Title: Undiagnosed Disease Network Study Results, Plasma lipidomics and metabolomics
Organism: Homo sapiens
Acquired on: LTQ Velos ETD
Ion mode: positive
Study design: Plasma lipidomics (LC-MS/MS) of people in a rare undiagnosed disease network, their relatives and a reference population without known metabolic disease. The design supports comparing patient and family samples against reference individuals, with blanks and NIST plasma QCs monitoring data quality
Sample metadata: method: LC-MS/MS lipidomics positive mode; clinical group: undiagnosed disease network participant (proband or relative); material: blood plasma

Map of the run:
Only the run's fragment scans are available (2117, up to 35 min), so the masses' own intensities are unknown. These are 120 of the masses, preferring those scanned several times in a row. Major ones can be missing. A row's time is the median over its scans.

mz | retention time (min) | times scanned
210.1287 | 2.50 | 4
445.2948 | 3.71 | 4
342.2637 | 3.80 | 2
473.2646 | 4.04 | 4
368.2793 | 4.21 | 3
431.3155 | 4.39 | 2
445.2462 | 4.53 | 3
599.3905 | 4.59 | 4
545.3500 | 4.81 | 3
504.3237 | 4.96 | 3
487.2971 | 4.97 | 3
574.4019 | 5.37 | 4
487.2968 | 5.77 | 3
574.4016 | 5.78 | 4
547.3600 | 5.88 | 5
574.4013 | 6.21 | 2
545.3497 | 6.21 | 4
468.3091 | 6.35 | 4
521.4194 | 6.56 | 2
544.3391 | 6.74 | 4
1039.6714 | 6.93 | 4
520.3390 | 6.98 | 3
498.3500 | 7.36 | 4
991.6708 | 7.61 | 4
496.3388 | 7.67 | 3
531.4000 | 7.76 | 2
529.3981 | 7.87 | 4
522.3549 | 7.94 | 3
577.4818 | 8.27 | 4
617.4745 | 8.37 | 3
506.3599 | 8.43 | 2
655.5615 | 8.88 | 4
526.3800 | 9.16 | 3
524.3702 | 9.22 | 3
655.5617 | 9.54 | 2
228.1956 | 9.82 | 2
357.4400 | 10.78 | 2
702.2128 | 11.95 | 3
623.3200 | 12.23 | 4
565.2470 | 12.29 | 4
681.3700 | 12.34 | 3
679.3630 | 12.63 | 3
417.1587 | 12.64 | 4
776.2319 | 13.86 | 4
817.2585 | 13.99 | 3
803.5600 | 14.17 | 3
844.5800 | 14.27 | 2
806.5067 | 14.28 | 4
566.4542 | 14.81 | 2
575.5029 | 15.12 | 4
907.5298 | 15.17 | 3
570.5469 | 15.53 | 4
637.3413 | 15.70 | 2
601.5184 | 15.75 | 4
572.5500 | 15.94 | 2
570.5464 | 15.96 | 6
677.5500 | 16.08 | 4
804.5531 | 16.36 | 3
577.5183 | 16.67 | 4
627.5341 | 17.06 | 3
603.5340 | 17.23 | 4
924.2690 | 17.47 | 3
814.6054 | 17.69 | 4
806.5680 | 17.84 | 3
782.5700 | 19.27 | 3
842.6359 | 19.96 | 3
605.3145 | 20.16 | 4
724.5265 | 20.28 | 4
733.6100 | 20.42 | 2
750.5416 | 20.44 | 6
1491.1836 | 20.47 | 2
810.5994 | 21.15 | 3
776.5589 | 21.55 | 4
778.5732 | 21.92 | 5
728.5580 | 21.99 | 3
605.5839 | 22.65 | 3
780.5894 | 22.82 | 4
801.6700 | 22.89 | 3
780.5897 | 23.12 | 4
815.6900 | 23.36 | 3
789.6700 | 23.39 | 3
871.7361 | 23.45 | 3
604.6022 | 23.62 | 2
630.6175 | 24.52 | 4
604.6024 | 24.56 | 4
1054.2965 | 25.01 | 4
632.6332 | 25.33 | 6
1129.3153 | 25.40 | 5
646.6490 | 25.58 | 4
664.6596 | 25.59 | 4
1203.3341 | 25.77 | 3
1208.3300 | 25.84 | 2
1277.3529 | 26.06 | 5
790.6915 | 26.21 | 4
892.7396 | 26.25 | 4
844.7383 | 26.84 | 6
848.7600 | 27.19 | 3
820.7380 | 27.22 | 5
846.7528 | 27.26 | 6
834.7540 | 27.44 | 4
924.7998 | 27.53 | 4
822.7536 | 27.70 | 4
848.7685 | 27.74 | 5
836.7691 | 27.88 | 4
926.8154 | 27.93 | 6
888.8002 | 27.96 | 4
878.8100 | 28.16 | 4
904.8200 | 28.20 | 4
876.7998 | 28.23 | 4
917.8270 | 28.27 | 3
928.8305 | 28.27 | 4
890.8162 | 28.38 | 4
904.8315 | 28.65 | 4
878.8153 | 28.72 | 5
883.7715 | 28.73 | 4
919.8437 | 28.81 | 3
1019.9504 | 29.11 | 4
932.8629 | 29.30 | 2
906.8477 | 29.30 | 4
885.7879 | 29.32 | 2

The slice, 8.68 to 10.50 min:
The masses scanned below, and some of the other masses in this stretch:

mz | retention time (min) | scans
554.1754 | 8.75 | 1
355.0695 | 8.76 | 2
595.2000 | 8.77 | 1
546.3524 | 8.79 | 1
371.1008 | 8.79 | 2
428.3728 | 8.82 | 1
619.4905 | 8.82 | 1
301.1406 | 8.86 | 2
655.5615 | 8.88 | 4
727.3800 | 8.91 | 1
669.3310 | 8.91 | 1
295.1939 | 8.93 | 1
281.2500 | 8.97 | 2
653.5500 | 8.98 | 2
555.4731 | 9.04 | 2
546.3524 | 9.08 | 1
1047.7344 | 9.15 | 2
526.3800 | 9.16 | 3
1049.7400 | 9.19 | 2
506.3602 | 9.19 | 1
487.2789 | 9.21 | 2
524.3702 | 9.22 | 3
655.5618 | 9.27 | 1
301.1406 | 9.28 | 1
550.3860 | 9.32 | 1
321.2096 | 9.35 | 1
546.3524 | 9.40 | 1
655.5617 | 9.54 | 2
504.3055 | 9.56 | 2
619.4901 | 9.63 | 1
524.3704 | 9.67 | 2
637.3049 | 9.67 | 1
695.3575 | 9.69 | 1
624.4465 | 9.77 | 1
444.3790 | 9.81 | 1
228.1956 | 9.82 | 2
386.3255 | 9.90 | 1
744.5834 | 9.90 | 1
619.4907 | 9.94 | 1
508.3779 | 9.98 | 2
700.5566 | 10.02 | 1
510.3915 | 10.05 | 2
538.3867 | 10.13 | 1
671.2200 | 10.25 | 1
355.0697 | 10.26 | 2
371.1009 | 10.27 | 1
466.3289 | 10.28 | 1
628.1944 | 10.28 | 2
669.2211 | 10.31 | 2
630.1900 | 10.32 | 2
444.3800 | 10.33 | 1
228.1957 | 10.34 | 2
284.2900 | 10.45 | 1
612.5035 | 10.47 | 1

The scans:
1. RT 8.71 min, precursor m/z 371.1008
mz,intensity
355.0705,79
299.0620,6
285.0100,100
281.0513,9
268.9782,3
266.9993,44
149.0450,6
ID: Likely siloxane background ion. A better scan would help confirm this.

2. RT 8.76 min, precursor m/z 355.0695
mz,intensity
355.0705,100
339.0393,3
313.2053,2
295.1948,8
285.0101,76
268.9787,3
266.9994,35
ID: Likely siloxane background ion.

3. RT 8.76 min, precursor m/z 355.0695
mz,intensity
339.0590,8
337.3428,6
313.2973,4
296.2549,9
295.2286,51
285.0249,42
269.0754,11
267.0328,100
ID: Likely siloxane background ion. A better scan would help confirm this.

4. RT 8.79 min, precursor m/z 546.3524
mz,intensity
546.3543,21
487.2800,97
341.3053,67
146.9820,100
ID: Likely the lipid LPC 18:0 (C26H54NO7P, [M+Na]+).
Fragment ions: 146.9820 = C2H5NaO4P+; 341.3053 = C21H41O3+; 487.2800 = C23H45NaO7P+ (C3H9N lost); 546.3543 = C26H54NNaO7P+ (precursor)

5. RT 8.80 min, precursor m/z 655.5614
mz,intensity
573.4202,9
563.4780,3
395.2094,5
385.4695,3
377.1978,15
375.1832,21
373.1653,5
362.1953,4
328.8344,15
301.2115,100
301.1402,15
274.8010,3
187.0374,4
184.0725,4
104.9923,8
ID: Best ion formula, uncertain: C38H75N2O6+. A better scan would help confirm this.
Fragment ions: 301.2115 = C15H29N2O4+

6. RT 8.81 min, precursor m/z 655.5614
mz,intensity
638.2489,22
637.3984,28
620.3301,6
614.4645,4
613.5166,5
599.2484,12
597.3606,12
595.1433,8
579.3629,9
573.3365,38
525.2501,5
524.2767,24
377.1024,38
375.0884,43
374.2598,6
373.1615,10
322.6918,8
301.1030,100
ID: Best ion formula, uncertain: C38H75N2O6+. A better scan would help confirm this.

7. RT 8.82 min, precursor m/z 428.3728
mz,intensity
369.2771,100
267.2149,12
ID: Best ion formula, uncertain: C25H50NO4+. A better scan would help confirm this. Much of the strong signal is not assigned to this ion.

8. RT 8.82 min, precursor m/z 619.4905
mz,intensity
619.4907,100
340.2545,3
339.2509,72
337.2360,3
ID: Best ion formula, uncertain: C36H68NaO6+.
Fragment ions: 337.2360 = C18H34NaO4+; 339.2509 = C18H36NaO4+; 619.4907 = C36H68NaO6+ (precursor)

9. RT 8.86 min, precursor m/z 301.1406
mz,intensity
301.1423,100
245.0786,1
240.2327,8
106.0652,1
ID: Best ion formula, uncertain: C16H22NaO4+.

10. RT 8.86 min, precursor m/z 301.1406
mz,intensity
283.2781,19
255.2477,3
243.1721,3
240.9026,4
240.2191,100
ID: Best ion formula, uncertain: C16H22NaO4+. Much of the strong signal is not assigned to this ion.

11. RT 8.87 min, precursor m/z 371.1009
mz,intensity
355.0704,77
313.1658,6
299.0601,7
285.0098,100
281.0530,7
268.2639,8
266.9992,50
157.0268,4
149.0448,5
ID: Likely siloxane background ion. A better scan would help confirm this.

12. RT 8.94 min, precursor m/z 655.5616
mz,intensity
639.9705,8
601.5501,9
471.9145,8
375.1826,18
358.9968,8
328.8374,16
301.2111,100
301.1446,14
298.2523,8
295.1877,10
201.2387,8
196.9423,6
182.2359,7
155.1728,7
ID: Best ion formula, uncertain: C38H75N2O6+.

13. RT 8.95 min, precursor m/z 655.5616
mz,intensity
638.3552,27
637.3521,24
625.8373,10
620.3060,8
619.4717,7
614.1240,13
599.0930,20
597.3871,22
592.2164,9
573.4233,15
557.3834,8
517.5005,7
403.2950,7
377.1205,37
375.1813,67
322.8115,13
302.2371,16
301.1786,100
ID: Best ion formula, uncertain: C38H75N2O6+. A better scan would help confirm this.

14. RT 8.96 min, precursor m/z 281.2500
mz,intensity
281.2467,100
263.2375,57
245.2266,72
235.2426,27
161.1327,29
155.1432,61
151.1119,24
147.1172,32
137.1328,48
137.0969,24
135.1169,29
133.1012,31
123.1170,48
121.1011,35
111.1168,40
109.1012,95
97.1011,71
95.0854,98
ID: No confident formula. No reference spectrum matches.

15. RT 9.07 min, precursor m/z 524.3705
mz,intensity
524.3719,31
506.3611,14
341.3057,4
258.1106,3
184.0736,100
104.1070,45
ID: lysophosphatidylcholine; LPC 18:0; C26H54NO7P; [M+H]+.
Fragment ions: 104.1070 = C5H14NO+; 184.0736 = C5H15NO4P+; 506.3611 = C26H53NO6P+ (H2O lost); 524.3719 = C26H55NO7P+ (precursor)

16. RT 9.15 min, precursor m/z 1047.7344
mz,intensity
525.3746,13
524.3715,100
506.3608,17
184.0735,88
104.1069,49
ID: Elutes with scan 15, and the two masses fit one molecule, C26H54NO7P, as [M+H]+ there and [2M+H]+ here. The ion is then C52H109N2O14P2+.
Fragment ions: 104.1069 = C5H14NO+; 184.0735 = C5H15NO4P+; 506.3608 = C26H53NO6P+

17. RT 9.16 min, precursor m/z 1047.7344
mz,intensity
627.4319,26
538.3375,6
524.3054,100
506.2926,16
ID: Appears at about the same time as scan 15, and the two masses fit one molecule, C26H54NO7P, as [M+H]+ there and [2M+H]+ here. So this ion is probably C52H109N2O14P2+.

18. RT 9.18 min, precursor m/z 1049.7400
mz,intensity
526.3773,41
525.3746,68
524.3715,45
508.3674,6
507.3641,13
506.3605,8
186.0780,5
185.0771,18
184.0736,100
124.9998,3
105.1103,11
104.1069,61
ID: The ion is C52H109N2O14P2+. The selected precursor is its M+2 isotope peak.

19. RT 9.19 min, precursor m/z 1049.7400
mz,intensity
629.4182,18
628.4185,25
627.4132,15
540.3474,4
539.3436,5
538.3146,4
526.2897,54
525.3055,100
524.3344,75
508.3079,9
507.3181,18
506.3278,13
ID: The ion is C52H109N2O14P2+. The selected precursor is its M+2 isotope peak.

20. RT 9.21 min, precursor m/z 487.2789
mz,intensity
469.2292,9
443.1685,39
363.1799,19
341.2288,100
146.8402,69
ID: Best ion formula, uncertain: C23H45NaO7P+. A better scan would help confirm this.

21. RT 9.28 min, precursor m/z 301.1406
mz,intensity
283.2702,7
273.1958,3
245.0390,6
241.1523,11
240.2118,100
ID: Best ion formula, uncertain: C16H22NaO4+. Much of the strong signal is not assigned to this ion.

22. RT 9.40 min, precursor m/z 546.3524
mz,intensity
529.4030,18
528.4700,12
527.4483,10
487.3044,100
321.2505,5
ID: Tentatively the lipid LPC 18:0 (C26H54NO7P, [M+Na]+). A better scan would help confirm this.

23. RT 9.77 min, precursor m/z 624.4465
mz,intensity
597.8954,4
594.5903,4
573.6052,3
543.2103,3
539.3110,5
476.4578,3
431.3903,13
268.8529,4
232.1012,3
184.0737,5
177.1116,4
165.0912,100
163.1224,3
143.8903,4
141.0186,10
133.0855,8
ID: C35H62NO8+; most likely C35H58O8 as [M+NH4]+. No structure assigned. Likely class: Prenol lipids.
Fragment ions: 141.0186 = C6H5O4+; 165.0912 = C10H13O2+; 431.3903 = C29H51O2+
Structure candidates for C35H58O8 [M+NH4]+, most likely first: Cc1c(C)c2c(c(C)c1OC1OC(C(=O)O)C(O)C(O)C1O)CCC(C)(CCCC(C)CCCC(C)CCCC(C)C)O2 (in silico) (0.21); not listed (0.79)

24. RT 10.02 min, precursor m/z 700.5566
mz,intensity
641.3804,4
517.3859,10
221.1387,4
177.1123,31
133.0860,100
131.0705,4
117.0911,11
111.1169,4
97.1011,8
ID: C36H78NO11+; most likely C36H74O11 as [M+NH4]+. No structure assigned. Likely class: Organooxygen compounds.
Fragment ions: 97.1011 = C7H13+; 111.1169 = C8H15+; 117.0911 = C6H13O2+; 131.0705 = C6H11O3+; 133.0860 = C6H13O3+; 177.1123 = C8H17O4+; 221.1387 = C10H21O5+
Structure candidates for C36H74O11 [M+NH4]+, most likely first: CCCCCCCCCCCCCCCCOCCOCCOCCOCCOCCOCCOCCOCCOCCOCCO (0.50); not listed (0.50)

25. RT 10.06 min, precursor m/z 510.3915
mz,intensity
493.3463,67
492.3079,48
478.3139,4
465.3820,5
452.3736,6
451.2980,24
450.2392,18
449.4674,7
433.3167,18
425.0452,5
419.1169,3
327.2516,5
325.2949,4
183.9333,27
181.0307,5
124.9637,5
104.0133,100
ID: Best ion formula, uncertain: C26H57NO6P+. Much of the strong signal is not assigned to this ion.

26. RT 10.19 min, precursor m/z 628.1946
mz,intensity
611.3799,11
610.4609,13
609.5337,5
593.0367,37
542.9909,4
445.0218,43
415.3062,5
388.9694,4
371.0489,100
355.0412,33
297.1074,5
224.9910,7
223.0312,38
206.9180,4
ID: Likely siloxane background ion. A better scan would help confirm this.

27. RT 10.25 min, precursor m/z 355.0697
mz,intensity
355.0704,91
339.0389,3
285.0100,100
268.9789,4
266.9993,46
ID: Likely siloxane background ion.

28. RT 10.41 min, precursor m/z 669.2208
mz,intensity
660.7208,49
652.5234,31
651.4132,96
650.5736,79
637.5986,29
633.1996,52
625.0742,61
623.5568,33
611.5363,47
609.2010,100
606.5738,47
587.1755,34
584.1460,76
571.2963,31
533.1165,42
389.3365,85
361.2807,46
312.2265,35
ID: Precursor loses 2 H2O to 633.1996, C2H4O2 to 609.2010. No confident formula. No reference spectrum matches.

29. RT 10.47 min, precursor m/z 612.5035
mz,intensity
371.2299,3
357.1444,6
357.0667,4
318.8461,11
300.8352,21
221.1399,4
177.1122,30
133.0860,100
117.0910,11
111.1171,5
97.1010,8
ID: C32H70NO9+; most likely C32H66O9 as [M+NH4]+. No structure assigned. Likely class: Organooxygen compounds.
Fragment ions: 97.1010 = C7H13+; 111.1171 = C8H15+; 117.0910 = C6H13O2+
Structure candidates for C32H66O9 [M+NH4]+, most likely first: CCCCCCCCCCCCCCCCOCCOCCOCCOCCOCCOCCOCCOCCO (0.50); not listed (0.50)

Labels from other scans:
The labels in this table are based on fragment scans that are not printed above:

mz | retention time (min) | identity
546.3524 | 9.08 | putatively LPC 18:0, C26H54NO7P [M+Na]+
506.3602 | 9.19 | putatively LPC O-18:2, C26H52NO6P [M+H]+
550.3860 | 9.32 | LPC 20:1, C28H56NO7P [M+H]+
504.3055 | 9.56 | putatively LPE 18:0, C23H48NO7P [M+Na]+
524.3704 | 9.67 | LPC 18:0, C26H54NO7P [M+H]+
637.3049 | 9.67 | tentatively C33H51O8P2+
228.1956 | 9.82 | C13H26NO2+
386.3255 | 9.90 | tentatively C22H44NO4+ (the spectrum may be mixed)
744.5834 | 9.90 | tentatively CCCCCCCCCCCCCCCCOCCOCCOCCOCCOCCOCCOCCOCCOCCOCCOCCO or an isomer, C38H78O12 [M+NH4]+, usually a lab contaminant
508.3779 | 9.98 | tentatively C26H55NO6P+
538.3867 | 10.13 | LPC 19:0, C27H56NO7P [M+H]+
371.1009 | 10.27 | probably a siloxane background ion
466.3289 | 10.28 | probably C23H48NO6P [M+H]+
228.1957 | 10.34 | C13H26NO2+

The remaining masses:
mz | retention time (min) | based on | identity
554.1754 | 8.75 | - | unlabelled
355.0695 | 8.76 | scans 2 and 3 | probably a siloxane background ion
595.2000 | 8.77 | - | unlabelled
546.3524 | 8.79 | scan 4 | likely LPC 18:0, C26H54NO7P [M+Na]+
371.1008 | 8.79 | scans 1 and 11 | probably a siloxane background ion
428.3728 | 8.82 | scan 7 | tentatively C25H50NO4+ (the spectrum may be mixed)
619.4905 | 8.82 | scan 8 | tentatively C36H68NaO6+
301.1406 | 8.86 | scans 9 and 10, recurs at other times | tentatively C16H22NaO4+ (perhaps background, or a peak's tail)
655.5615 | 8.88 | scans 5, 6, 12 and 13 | tentatively C38H75N2O6+
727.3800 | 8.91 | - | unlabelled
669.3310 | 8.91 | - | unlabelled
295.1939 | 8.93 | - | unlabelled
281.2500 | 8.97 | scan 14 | unlabelled
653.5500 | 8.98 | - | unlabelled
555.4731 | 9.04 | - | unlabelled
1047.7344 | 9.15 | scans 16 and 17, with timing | probably [2M+H]+ of the molecule that gives 524.3702 (LPC 18:0)
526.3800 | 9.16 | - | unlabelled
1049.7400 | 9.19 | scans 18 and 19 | perhaps an isotope peak of C52H109N2O14P2+
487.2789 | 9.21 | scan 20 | tentatively C23H45NaO7P+
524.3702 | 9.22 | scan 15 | LPC 18:0, C26H54NO7P [M+H]+
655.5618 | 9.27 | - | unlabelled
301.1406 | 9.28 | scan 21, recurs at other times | tentatively C16H22NaO4+ (the spectrum may be mixed) (perhaps background, or a peak's tail)
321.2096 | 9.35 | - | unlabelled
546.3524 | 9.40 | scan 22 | tentatively LPC 18:0, C26H54NO7P [M+Na]+
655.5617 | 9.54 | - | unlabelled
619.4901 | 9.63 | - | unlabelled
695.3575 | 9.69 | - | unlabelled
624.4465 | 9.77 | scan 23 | probably C35H58O8 [M+NH4]+
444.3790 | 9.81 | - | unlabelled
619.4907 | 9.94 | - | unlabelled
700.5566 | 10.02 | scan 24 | probably C36H74O11 [M+NH4]+
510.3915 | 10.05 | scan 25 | tentatively C26H57NO6P+ (the spectrum may be mixed)
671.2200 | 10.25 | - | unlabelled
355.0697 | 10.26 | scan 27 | probably a siloxane background ion
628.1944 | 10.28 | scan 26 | probably a siloxane background ion
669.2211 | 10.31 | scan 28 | unlabelled
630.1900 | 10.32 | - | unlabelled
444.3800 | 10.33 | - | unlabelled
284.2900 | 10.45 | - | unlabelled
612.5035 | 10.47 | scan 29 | probably C32H66O9 [M+NH4]+

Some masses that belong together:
- At 9.22 min, 2 masses probably come from one molecule, LPC 18:0 (C26H54NO7P): 524.3702 [M+H]+ and 1047.7344 [2M+H]+.